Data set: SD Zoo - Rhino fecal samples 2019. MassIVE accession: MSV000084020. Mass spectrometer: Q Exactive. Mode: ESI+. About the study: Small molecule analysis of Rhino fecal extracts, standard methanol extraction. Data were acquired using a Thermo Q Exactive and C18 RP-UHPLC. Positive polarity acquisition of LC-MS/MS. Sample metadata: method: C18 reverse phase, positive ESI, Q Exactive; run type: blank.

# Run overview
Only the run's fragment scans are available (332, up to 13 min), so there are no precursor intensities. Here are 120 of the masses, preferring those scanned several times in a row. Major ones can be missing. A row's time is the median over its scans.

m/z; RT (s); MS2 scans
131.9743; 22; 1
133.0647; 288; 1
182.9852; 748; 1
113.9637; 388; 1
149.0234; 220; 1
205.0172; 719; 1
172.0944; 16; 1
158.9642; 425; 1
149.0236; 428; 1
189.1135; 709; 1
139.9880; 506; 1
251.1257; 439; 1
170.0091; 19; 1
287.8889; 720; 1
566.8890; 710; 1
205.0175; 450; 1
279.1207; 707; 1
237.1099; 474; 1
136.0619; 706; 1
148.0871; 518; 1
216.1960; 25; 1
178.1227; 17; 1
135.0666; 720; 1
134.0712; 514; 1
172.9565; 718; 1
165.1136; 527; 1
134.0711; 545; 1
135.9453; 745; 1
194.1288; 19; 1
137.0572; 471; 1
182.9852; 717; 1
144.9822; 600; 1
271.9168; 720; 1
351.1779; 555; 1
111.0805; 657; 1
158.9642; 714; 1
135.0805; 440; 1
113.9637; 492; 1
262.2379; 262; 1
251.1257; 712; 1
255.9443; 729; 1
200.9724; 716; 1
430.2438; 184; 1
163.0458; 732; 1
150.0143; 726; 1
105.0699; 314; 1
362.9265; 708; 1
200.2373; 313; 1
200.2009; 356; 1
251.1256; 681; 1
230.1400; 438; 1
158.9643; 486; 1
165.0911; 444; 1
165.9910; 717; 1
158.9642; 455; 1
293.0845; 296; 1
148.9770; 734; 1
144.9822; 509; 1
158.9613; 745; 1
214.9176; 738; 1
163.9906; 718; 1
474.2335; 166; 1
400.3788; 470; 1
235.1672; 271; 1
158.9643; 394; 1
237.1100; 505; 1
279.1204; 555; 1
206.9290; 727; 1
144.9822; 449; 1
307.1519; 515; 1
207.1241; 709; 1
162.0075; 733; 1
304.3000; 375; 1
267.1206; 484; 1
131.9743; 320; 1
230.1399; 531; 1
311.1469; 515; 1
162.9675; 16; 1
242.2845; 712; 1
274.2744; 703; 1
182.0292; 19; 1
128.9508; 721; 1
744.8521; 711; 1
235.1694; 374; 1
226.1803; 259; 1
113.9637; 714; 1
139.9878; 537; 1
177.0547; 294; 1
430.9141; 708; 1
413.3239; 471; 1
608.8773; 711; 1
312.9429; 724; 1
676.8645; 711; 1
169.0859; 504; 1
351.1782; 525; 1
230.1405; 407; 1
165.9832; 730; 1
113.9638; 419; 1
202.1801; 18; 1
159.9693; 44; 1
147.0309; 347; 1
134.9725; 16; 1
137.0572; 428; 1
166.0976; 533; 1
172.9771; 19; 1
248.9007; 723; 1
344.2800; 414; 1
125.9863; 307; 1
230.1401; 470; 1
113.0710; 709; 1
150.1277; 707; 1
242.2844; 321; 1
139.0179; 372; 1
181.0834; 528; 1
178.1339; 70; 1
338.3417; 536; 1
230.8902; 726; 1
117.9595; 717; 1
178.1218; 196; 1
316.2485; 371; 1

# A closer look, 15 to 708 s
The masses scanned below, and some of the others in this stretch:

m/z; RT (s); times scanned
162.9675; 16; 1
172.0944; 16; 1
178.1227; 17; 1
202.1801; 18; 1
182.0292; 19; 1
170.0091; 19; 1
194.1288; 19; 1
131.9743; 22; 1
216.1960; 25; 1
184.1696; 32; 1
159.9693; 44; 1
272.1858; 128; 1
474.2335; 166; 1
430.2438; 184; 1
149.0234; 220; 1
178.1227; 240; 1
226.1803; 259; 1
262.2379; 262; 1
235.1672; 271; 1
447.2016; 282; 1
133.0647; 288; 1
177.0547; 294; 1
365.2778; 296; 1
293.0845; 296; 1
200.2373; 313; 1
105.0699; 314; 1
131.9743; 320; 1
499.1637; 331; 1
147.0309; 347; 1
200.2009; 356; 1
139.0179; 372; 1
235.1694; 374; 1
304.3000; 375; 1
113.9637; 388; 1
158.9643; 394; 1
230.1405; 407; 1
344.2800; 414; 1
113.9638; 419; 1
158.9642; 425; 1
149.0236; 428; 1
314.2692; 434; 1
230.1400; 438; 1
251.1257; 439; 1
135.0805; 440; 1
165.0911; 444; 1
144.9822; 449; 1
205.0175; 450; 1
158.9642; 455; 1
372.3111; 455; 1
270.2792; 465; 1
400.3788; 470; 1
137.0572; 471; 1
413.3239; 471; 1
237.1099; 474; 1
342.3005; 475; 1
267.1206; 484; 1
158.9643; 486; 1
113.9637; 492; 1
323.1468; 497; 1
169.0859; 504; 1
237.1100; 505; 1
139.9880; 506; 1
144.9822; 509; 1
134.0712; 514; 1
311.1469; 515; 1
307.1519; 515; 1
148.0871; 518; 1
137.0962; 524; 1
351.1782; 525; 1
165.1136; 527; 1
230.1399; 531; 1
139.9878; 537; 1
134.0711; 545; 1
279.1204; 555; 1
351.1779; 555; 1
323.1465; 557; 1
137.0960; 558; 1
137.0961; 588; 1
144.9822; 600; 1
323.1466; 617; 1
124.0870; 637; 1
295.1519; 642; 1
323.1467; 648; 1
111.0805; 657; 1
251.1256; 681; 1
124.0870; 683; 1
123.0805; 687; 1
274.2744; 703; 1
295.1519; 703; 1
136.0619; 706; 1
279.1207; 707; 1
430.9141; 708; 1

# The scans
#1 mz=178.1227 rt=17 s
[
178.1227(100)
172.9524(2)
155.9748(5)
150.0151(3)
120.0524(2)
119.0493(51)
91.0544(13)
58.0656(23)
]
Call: Composition C11H16NO+; not identified further. Estimated probability 1.00. Class: Benzene and substituted derivatives.
Structure candidates for C11H16NO [M]+, most likely first:
  (3-formylphenyl)methyl-trimethylazanium, C[N+](C)(C)Cc1cccc(C=O)c1 (34%)
  (2-formylphenyl)methyl-trimethylazanium, C[N+](C)(C)Cc1ccccc1C=O (27%)
  trimethyl(phenacyl)azanium, C[N+](C)(C)CC(=O)c1ccccc1 (16%)
  (4-formylphenyl)methyl-trimethylazanium, C[N+](C)(C)Cc1ccc(C=O)cc1 (4%)
  not listed (19%)
Assigned peaks:
  58.0656: C3H8N+ (C8H8O lost)
  91.0544: C7H7+ (C4H9NO lost)
  119.0493: C8H7O+ (C3H9N lost)
  178.1227: C11H16NO+ precursor

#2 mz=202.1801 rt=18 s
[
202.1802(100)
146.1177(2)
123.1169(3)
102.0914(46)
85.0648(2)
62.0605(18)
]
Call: 4-Hydroxy-1-(2-hydroxyethyl)-2,2,6,6-tetramethylpiperidine, C11H23NO2, [M+H]+, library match (level 2). SMILES CC1(C)CC(O)CC(C)(C)N1CCO.
Assigned peaks:
  62.0605: C2H8NO+ (C9H16O lost)
  85.0648: C5H9O+ (C6H15NO lost)
  102.0914: C5H12NO+ (C6H12O lost)
  123.1169: C9H15+
  146.1177: C7H16NO2+ (C4H8 lost)
  202.1802: C11H24NO2+ precursor

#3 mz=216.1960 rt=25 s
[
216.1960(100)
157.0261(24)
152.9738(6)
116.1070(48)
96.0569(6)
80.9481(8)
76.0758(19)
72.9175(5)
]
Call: Ion C12H26NO2+, likely [M+H]+ of C12H25NO2; structure open. Estimated probability 0.94.
Structure candidates for C12H25NO2 [M+H]+, most likely first:
  1-(2-hydroxypropyl)-2,2,6,6-tetramethylpiperidin-4-ol, CC(O)CN1C(C)(C)CC(O)CC1(C)C (46%)
  1-(2-methoxyethyl)-2,2,6,6-tetramethylpiperidin-4-ol, COCCN1C(C)(C)CC(O)CC1(C)C (4%)
  1-(3-hydroxypropyl)-2,2,6,6-tetramethylpiperidin-4-ol, CC1(C)CC(O)CC(C)(C)N1CCCO (in silico) (4%)
  2,2,6,6-tetramethyl-1-propan-2-yloxypiperidin-4-ol, CC(C)ON1C(C)(C)CC(O)CC1(C)C (3%)
  not listed (43%)
Assigned peaks:
  76.0758: C3H10NO+ (C9H16O lost)
  116.1070: C6H14NO+ (C6H12O lost)
  216.1960: C12H26NO2+ precursor

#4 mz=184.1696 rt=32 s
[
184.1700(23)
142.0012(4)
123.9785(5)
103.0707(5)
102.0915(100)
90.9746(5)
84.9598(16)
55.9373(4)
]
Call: Ion C11H22NO+, likely [M+H]+ of C11H21NO; structure open. Estimated probability 0.95.
Assigned peaks:
  102.0915: C5H12NO+ (C6H10 lost)
  184.1700: C11H22NO+ precursor

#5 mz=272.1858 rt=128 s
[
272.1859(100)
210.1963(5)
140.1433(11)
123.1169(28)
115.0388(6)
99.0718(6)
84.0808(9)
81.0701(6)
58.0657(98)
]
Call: Composition C14H26NO4+; not identified further. Estimated probability 1.00.
Assigned peaks:
  58.0657: C3H8N+
  81.0701: C6H9+ (C8H17NO4 lost)
  84.0808: C5H10N+ (C9H16O4 lost)
  115.0388: C5H7O3+ (C9H19NO lost)
  123.1169: C9H15+ (C5H11NO4 lost)
  140.1433: C9H18N+ (C5H8O4 lost)
  272.1859: C14H26NO4+ precursor

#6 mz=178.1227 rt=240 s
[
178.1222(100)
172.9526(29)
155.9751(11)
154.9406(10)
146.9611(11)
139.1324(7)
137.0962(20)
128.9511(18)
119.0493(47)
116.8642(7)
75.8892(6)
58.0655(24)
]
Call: Composition C11H16NO+; not identified further.

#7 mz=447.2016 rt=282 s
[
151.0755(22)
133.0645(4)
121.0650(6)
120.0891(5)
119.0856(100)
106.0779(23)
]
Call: Ion C24H31O8+, likely [M+H]+ of C24H30O8; structure open. Estimated probability 0.72.
Structure candidates for C24H30O8 [M+H]+, most likely first:
  COc1ccc(C2OC3COC(c4ccc(C)c(C)c4)OC3C(C(O)CO)O2)cc1OC (12%)
  COc1ccc(C2OCC3OC(c4ccc(C)c(C)c4)OC(C(O)CO)C3O2)cc1OC (9%)
  not listed (79%)
Assigned peaks:
  106.0779: C8H10+•
  119.0856: C9H11+
  121.0650: C8H9O+
  151.0755: C9H11O2+

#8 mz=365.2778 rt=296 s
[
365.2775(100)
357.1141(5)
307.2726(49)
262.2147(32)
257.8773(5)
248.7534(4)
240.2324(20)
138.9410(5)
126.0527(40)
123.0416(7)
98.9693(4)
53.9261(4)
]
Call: [M+Na]+ of C19H38N2O3: Lauramidopropyl betaine, CCCCCCCCCCCC(=O)NCCC[N+](C)(C)CC(=O)[O-], or an isomer much like it. Estimated probability 0.92. Class: Carboxylic acids and derivatives.
Assigned peaks:
  123.0416: C5H8NaO2+
  126.0527: C4H9NNaO2+
  240.2324: C15H30NO+ (C4H8NNaO2 lost)
  262.2147: C15H29NNaO+ (C4H9NO2 lost)
  307.2726: C17H36N2NaO+ (C2H2O2 lost)
  365.2775: C19H38N2NaO3+ precursor

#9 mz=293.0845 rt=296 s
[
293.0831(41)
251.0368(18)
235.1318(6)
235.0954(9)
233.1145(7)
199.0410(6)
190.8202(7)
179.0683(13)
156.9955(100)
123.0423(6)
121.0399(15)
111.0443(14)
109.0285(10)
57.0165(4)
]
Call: Likely 4-((4-Isopropoxyphenyl)sulfonyl)phenol, CC(C)Oc1ccc(S(=O)(=O)c2ccc(O)cc2)cc1 (C15H16O4S, [M+H]+). Estimated probability 0.88. Class: Benzene and substituted derivatives.
Structure candidates for C15H16O4S [M+H]+, most likely first:
  4-((4-Isopropoxyphenyl)sulfonyl)phenol, CC(C)Oc1ccc(S(=O)(=O)c2ccc(O)cc2)cc1 (88%)
  not listed (12%)
Assigned peaks:
  109.0285: C6H5O2+ (C9H12O2S lost)
  111.0443: C6H7O2+ (C9H10O2S lost)
  156.9955: C6H5O3S+ (C9H12O lost)
  251.0368: C12H11O4S+ (C3H6 lost)
  293.0831: C15H17O4S+ precursor

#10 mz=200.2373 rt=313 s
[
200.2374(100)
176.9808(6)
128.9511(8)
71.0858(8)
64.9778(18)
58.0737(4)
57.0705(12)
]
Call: Composition C13H30N+; not identified further.

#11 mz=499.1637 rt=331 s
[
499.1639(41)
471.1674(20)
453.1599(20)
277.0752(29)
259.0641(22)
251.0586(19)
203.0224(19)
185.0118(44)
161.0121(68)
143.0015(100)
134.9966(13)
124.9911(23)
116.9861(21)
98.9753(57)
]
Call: Precursor loses CH2O2 to 453.1599. Formula: undetermined. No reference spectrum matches.

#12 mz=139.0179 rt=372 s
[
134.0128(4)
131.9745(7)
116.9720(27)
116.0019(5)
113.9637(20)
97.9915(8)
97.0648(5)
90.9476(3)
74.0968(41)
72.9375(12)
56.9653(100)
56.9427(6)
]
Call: Reads as inorganic or metal-containing ion. Estimated probability 0.80.

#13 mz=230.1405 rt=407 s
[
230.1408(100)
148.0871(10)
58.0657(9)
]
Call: Ion C12H16N5+, likely [M+H]+ of C12H15N5; structure open. This scan alone may not settle the call. Estimated probability 0.81.
Assigned peaks:
  58.0657: C3H8N+ (C9H8N4 lost)
  148.0871: C8H10N3+ (C4H6N2 lost)
  230.1408: C12H16N5+ precursor

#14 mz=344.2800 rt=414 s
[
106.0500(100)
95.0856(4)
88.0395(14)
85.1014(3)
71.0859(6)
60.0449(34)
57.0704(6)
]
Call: Putatively Ser-C16:0 (C19H37NO4, [M+H]+): CCCCCCCCCCCCCCCC(=O)NC(CO)C(=O)O Chain, branch and double-bond positions are not determined.
Assigned peaks:
  57.0704: C4H9+
  60.0449: C2H6NO+
  71.0859: C5H11+
  85.1014: C6H13+
  88.0395: C3H6NO2+
  95.0856: C7H11+
  106.0500: C3H8NO3+

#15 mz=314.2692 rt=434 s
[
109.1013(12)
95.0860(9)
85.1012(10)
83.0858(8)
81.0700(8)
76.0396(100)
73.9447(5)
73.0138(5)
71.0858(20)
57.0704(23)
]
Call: [M+H]+ of N-palmitoylglycine (C18H35NO3); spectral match. C(=O)(CCCCCCCCCCCCCCC)NCC(=O)O The spectrum does not place double bonds or branches.
Assigned peaks:
  57.0704: C4H9+
  71.0858: C5H11+
  76.0396: C2H6NO2+
  81.0700: C6H9+
  83.0858: C6H11+
  85.1012: C6H13+
  95.0860: C7H11+
  109.1013: C8H13+

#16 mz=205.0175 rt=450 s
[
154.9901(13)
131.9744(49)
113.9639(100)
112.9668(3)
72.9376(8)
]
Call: Reads as inorganic or metal-containing ion. Estimated probability 0.80.

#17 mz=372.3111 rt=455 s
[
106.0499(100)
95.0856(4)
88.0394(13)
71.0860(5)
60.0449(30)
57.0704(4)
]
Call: [M+H]+, C21H41NO4, CCCCCCCCCCCCCCCCCC(=O)NC(CO)C(=O)O, Ser-C18:0 [level 2] Chain isomers are possible.
Assigned peaks:
  57.0704: C4H9+
  60.0449: C2H6NO+
  71.0860: C5H11+
  88.0394: C3H6NO2+
  95.0856: C7H11+
  106.0499: C3H8NO3+

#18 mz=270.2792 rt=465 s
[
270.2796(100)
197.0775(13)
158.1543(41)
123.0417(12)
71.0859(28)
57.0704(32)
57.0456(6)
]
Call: Ion C17H36NO+, likely [M+H]+ of C17H35NO; structure open. Estimated probability 0.95.
Structure candidates for C17H35NO [M+H]+, most likely first:
  N,N-bis(2-ethylhexyl)formamide, CCCCC(CC)CN(C=O)CC(CC)CCCC (28%)
  N,N-dioctylformamide, CCCCCCCCN(C=O)CCCCCCCC (6%)
  N-octylnonanamide, CCCCCCCCNC(=O)CCCCCCCC (4%)
  not listed (62%)
Assigned peaks:
  57.0704: C4H9+
  71.0859: C5H11+ (C12H25NO lost)
  158.1543: C9H20NO+ (C8H16 lost)
  270.2796: C17H36NO+ precursor

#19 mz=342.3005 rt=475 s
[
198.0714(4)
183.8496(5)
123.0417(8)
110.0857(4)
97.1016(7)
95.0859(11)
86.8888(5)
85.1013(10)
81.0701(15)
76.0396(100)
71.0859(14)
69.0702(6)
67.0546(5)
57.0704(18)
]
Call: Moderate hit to N-Stearoylglycine, CCCCCCCCCCCCCCCCCC(=O)NCC(=O)O; C20H39NO3 as [M+H]+. The formula is firmer than the structure. Branching and double-bond position are not determined by this spectrum. Compound class: Organic acids and derivatives / Carboxylic acids and derivatives.
Assigned peaks:
  57.0704: C4H9+
  67.0546: C5H7+
  69.0702: C5H9+
  71.0859: C5H11+
  76.0396: C2H6NO2+
  81.0701: C6H9+
  85.1013: C6H13+
  95.0859: C7H11+
  97.1016: C7H13+

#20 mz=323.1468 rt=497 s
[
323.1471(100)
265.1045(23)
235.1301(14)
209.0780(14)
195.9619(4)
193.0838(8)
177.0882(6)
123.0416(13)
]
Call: Ion C15H24NaO6+, likely [M+Na]+ of C15H24O6; structure open. Estimated probability 0.96.
Assigned peaks:
  123.0416: C5H8NaO2+
  177.0882: C9H14NaO2+ (C6H10O4 lost)
  193.0838: C9H14NaO3+ (C6H10O3 lost)
  209.0780: C9H14NaO4+ (C6H10O2 lost)
  235.1301: C12H20NaO3+ (C3H4O3 lost)
  265.1045: C12H18NaO5+ (C3H6O lost)
  323.1471: C15H24NaO6+ precursor

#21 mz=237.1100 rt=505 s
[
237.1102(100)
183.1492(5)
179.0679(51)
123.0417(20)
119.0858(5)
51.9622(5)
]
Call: Composition C11H18NaO4+; not identified further. Estimated probability 0.93.
Assigned peaks:
  119.0858: C9H11+
  123.0417: C5H8NaO2+ (C6H10O2 lost)
  179.0679: C8H12NaO3+ (C3H6O lost)
  237.1102: C11H18NaO4+ precursor

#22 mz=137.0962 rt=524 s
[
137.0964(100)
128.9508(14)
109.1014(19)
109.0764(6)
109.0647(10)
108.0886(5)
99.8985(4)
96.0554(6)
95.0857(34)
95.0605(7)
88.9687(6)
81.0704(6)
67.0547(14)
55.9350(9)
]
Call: Composition C9H13O+; not identified further. Estimated probability 1.00.
Assigned peaks:
  67.0547: C5H7+ (C4H6O lost)
  81.0704: C6H9+ (C3H4O lost)
  95.0857: C7H11+ (C2H2O lost)
  109.0647: C7H9O+ (C2H4 lost)
  109.1014: C8H13+ (CO lost)
  137.0964: C9H13O+ precursor

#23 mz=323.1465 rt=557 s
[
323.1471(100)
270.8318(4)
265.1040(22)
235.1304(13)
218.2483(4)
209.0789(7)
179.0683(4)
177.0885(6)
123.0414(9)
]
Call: Ion C15H24NaO6+, likely [M+Na]+ of C15H24O6; structure open. Estimated probability 0.96.
Assigned peaks:
  123.0414: C5H8NaO2+
  177.0885: C9H14NaO2+ (C6H10O4 lost)
  179.0683: C8H12NaO3+ (C7H12O3 lost)
  209.0789: C9H14NaO4+ (C6H10O2 lost)
  235.1304: C12H20NaO3+ (C3H4O3 lost)
  265.1040: C12H18NaO5+ (C3H6O lost)
  323.1471: C15H24NaO6+ precursor

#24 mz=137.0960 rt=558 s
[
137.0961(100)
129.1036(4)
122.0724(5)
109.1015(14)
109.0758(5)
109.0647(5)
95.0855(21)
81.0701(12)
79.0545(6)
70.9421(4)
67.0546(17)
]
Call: Precursor ion composition C9H13O+; no structure assigned.
Assigned peaks:
  67.0546: C5H7+ (C4H6O lost)
  79.0545: C6H7+ (C3H6O lost)
  81.0701: C6H9+ (C3H4O lost)
  95.0855: C7H11+ (C2H2O lost)
  109.0647: C7H9O+ (C2H4 lost)
  109.1015: C8H13+ (CO lost)
  122.0724: C8H10O+•
  137.0961: C9H13O+ precursor

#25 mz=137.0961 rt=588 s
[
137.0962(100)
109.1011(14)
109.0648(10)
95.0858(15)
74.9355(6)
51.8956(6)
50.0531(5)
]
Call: Composition C9H13O+; not identified further. Estimated probability 0.99.
Structure candidates for C9H12O [M+H]+, most likely first:
  1-cyclopropylcyclopent-2-ene-1-carbaldehyde, O=CC1(C2CC2)C=CCC1 (17%)
  spiro[2.5]oct-7-ene-7-carbaldehyde, O=CC1=CC2(CCC1)CC2 (10%)
  5-ethenyl-2-methylcyclopentene-1-carbaldehyde, C=CC1CCC(C)=C1C=O (7%)
  not listed (66%)
Assigned peaks:
  95.0858: C7H11+ (C2H2O lost)
  109.0648: C7H9O+ (C2H4 lost)
  109.1011: C8H13+ (CO lost)
  137.0962: C9H13O+ precursor

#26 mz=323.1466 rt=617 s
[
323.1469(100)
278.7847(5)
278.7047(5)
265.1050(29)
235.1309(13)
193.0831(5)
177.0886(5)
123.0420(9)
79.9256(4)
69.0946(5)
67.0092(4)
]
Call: Ion C15H24NaO6+, likely [M+Na]+ of C15H24O6; structure open. Estimated probability 0.93.
Assigned peaks:
  123.0420: C5H8NaO2+
  177.0886: C9H14NaO2+ (C6H10O4 lost)
  193.0831: C9H14NaO3+ (C6H10O3 lost)
  235.1309: C12H20NaO3+ (C3H4O3 lost)
  265.1050: C12H18NaO5+ (C3H6O lost)
  323.1469: C15H24NaO6+ precursor

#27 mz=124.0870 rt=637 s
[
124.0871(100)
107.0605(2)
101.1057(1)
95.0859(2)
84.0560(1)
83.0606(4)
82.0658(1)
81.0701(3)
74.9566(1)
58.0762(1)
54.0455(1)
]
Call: Composition C6H10N3+; not identified further. Estimated probability 1.00.
Assigned peaks:
  82.0658: C5H8N+ (CH2N2 lost)
  83.0606: C4H7N2+ (C2H3N lost)
  84.0560: C3H6N3+ (C3H4 lost)
  107.0605: C6H7N2+ (NH3 lost)
  124.0871: C6H10N3+ precursor

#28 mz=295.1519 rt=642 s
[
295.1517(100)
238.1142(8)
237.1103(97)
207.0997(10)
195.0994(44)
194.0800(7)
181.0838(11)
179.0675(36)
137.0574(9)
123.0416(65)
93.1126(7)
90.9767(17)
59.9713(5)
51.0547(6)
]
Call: Ion C14H24NaO5+, likely [M+Na]+ of C14H24O5; structure open. Estimated probability 0.82.
Structure candidates for C14H24O5 [M+Na]+, most likely first:
  CC(CC1COC(C)(C)O1)C1OC(C)(C)OC1C=O (10%)
  CC=CC1OC(C)(C)OC1C(O)C1COC(C)(C)O1 (5%)
  not listed (85%)
Assigned peaks:
  123.0416: C5H8NaO2+ (C9H16O3 lost)
  137.0574: C6H10NaO2+ (C8H14O3 lost)
  179.0675: C8H12NaO3+ (C6H12O2 lost)
  181.0838: C8H14NaO3+ (C6H10O2 lost)
  195.0994: C9H16NaO3+ (C5H8O2 lost)
  207.0997: C10H16NaO3+ (C4H8O2 lost)
  237.1103: C11H18NaO4+ (C3H6O lost)
  295.1517: C14H24NaO5+ precursor

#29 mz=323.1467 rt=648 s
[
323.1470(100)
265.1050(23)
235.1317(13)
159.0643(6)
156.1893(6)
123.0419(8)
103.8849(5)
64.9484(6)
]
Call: Ion C15H24NaO6+, likely [M+Na]+ of C15H24O6; structure open. Estimated probability 0.91.
Assigned peaks:
  123.0419: C5H8NaO2+
  159.0643: C7H11O4+ (C8H13NaO2 lost)
  265.1050: C12H18NaO5+ (C3H6O lost)
  323.1470: C15H24NaO6+ precursor

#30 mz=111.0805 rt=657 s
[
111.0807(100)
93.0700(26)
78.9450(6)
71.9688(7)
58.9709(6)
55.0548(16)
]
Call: Ion C7H11O+, likely [M+H]+ of C7H10O; structure open. Estimated probability 0.75.
Structure candidates for C7H10O [M+H]+, most likely first:
  4-Methylcyclohex-3-en-1-one, CC1=CCC(=O)CC1 (24%)
  2-methylcyclohex-2-en-1-one, CC1=CCCCC1=O (5%)
  2-methyl-3-propylidenecyclopropan-1-one, CCC=C1C(=O)C1C (4%)
  2-methylcyclopent-3-ene-1-carbaldehyde, CC1C=CCC1C=O (3%)
  not listed (64%)
Assigned peaks:
  55.0548: C4H7+ (C3H4O lost)
  93.0700: C7H9+ (H2O lost)
  111.0807: C7H11O+ precursor

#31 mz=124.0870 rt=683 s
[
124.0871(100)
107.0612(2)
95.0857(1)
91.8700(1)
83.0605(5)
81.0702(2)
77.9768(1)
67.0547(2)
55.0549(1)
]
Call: Composition C6H10N3+; not identified further. Estimated probability 1.00. Class: Diazines.
Assigned peaks:
  55.0549: C4H7+ (C2H3N3 lost)
  67.0547: C5H7+ (CH3N3 lost)
  83.0605: C4H7N2+ (C2H3N lost)
  107.0612: C6H7N2+ (NH3 lost)
  124.0871: C6H10N3+ precursor

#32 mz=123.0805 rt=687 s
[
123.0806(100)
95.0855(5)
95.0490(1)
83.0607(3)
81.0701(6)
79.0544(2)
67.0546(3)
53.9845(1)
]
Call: Ion C8H11O+, likely [M+H]+ of C8H10O; structure open. Estimated probability 0.97.
Structure candidates for C8H10O [M+H]+, most likely first:
  3,4-Xylenol, Cc1ccc(O)cc1C (8%)
  2,6-Xylenol, Cc1cccc(C)c1O (6%)
  4-Ethylphenol, CCc1ccc(O)cc1 (5%)
  2,4-dimethylphenol, Cc1ccc(O)c(C)c1 (4%)
  2,3-dimethylphenol, Cc1cccc(O)c1C (4%)
  not listed (73%)
Assigned peaks:
  67.0546: C5H7+ (C3H4O lost)
  79.0544: C6H7+ (C2H4O lost)
  81.0701: C6H9+ (C2H2O lost)
  95.0490: C6H7O+ (C2H4 lost)
  95.0855: C7H11+ (CO lost)
  123.0806: C8H11O+ precursor

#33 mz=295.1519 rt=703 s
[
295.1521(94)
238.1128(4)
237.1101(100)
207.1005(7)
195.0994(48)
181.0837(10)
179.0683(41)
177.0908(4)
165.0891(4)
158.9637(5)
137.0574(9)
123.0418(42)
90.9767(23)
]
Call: Ion C14H24NaO5+, likely [M+Na]+ of C14H24O5; structure open. Estimated probability 0.82.
Structure candidates for C14H24O5 [M+Na]+, most likely first:
  CC(CC1COC(C)(C)O1)C1OC(C)(C)OC1C=O (10%)
  CC=CC1OC(C)(C)OC1C(O)C1COC(C)(C)O1 (5%)
  not listed (85%)
Assigned peaks:
  123.0418: C5H8NaO2+ (C9H16O3 lost)
  137.0574: C6H10NaO2+ (C8H14O3 lost)
  179.0683: C8H12NaO3+ (C6H12O2 lost)
  181.0837: C8H14NaO3+ (C6H10O2 lost)
  195.0994: C9H16NaO3+ (C5H8O2 lost)
  237.1101: C11H18NaO4+ (C3H6O lost)
  295.1521: C14H24NaO5+ precursor

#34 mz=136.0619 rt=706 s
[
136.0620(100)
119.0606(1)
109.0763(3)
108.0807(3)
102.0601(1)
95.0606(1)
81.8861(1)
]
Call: Composition C5H6N5+; not identified further.

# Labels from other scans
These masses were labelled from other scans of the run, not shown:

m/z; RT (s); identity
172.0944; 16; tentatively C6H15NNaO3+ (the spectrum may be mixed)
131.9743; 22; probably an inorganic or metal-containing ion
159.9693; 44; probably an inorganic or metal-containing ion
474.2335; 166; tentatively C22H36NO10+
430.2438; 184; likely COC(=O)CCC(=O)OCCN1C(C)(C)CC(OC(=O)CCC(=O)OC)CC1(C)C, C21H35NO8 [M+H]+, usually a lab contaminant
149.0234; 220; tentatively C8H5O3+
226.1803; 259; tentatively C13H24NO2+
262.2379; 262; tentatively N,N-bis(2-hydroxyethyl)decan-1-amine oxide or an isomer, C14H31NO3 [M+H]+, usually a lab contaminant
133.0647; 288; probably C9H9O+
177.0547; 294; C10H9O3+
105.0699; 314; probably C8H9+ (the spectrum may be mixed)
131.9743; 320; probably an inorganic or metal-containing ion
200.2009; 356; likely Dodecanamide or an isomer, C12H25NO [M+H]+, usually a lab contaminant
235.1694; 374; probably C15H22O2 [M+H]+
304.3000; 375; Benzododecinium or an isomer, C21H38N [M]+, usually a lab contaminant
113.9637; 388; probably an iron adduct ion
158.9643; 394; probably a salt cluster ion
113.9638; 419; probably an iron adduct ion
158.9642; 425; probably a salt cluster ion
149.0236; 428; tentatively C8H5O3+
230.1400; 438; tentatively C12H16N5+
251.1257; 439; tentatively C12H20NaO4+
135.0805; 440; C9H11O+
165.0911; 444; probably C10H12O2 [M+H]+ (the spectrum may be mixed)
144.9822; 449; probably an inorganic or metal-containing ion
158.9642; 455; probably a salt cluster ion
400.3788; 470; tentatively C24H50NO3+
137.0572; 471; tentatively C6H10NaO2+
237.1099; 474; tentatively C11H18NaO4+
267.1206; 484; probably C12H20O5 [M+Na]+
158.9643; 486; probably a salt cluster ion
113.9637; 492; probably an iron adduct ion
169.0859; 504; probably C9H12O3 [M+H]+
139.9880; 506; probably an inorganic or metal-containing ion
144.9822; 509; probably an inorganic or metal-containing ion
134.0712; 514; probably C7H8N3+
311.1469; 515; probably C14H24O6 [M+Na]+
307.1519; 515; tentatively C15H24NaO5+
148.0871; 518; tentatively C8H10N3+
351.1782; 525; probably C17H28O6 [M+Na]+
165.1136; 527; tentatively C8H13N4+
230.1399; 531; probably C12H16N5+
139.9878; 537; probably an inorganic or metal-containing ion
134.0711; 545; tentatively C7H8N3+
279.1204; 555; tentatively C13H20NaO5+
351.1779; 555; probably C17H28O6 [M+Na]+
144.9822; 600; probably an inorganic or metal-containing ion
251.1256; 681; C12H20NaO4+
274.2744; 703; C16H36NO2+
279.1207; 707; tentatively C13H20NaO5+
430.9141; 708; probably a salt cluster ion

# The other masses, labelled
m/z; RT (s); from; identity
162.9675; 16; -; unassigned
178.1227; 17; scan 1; C11H16NO+
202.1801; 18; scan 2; putatively 4-Hydroxy-1-(2-hydroxyethyl)-2,2,6,6-tetramethylpiperidine, C11H23NO2 [M+H]+, usually a lab contaminant
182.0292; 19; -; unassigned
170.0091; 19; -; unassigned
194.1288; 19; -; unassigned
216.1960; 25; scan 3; probably C12H25NO2 [M+H]+
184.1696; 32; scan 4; probably C11H21NO [M+H]+
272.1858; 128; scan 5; C14H26NO4+
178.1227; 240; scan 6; probably C11H16NO+
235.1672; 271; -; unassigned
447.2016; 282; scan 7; probably C24H30O8 [M+H]+
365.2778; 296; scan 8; Lauramidopropyl betaine or an isomer, C19H38N2O3 [M+Na]+, usually a lab contaminant
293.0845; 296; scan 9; likely 4-((4-Isopropoxyphenyl)sulfonyl)phenol, C15H16O4S [M+H]+, usually a lab contaminant
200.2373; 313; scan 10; probably C13H30N+
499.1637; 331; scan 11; unassigned
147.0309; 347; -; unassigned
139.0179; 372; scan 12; probably an inorganic or metal-containing ion
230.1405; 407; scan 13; probably C12H15N5 [M+H]+
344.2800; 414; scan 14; putatively Ser-C16:0 or an isomer, C19H37NO4 [M+H]+
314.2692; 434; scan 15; putatively N-palmitoylglycine or an isomer, C18H35NO3 [M+H]+
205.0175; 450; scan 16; probably an inorganic or metal-containing ion
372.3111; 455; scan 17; putatively Ser-C18:0 or an isomer, C21H41NO4 [M+H]+
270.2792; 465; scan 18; probably C17H35NO [M+H]+
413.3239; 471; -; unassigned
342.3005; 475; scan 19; tentatively N-Stearoylglycine or an isomer, C20H39NO3 [M+H]+
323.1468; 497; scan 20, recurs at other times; probably C15H24O6 [M+Na]+ (perhaps background, or a peak's tail)
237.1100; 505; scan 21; C11H18NaO4+
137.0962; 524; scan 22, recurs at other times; C9H13O+ (perhaps background, or a peak's tail)
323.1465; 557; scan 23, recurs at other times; probably C15H24O6 [M+Na]+ (perhaps background, or a peak's tail)
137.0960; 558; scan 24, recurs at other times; C9H13O+ (perhaps background, or a peak's tail)
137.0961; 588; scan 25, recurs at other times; C9H13O+ (perhaps background, or a peak's tail)
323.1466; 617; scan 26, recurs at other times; probably C15H24O6 [M+Na]+ (perhaps background, or a peak's tail)
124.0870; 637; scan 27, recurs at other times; C6H10N3+ (perhaps background, or a peak's tail)
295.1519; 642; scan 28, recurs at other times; probably C14H24O5 [M+Na]+ (perhaps background, or a peak's tail)
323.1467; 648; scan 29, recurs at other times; probably C15H24O6 [M+Na]+ (perhaps background, or a peak's tail)
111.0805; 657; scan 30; probably C7H10O [M+H]+
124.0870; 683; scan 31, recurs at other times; C6H10N3+ (perhaps background, or a peak's tail)
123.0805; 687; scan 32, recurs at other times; probably C8H10O [M+H]+ (perhaps background, or a peak's tail)
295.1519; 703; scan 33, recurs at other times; probably C14H24O5 [M+Na]+ (perhaps background, or a peak's tail)
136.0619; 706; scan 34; probably C5H6N5+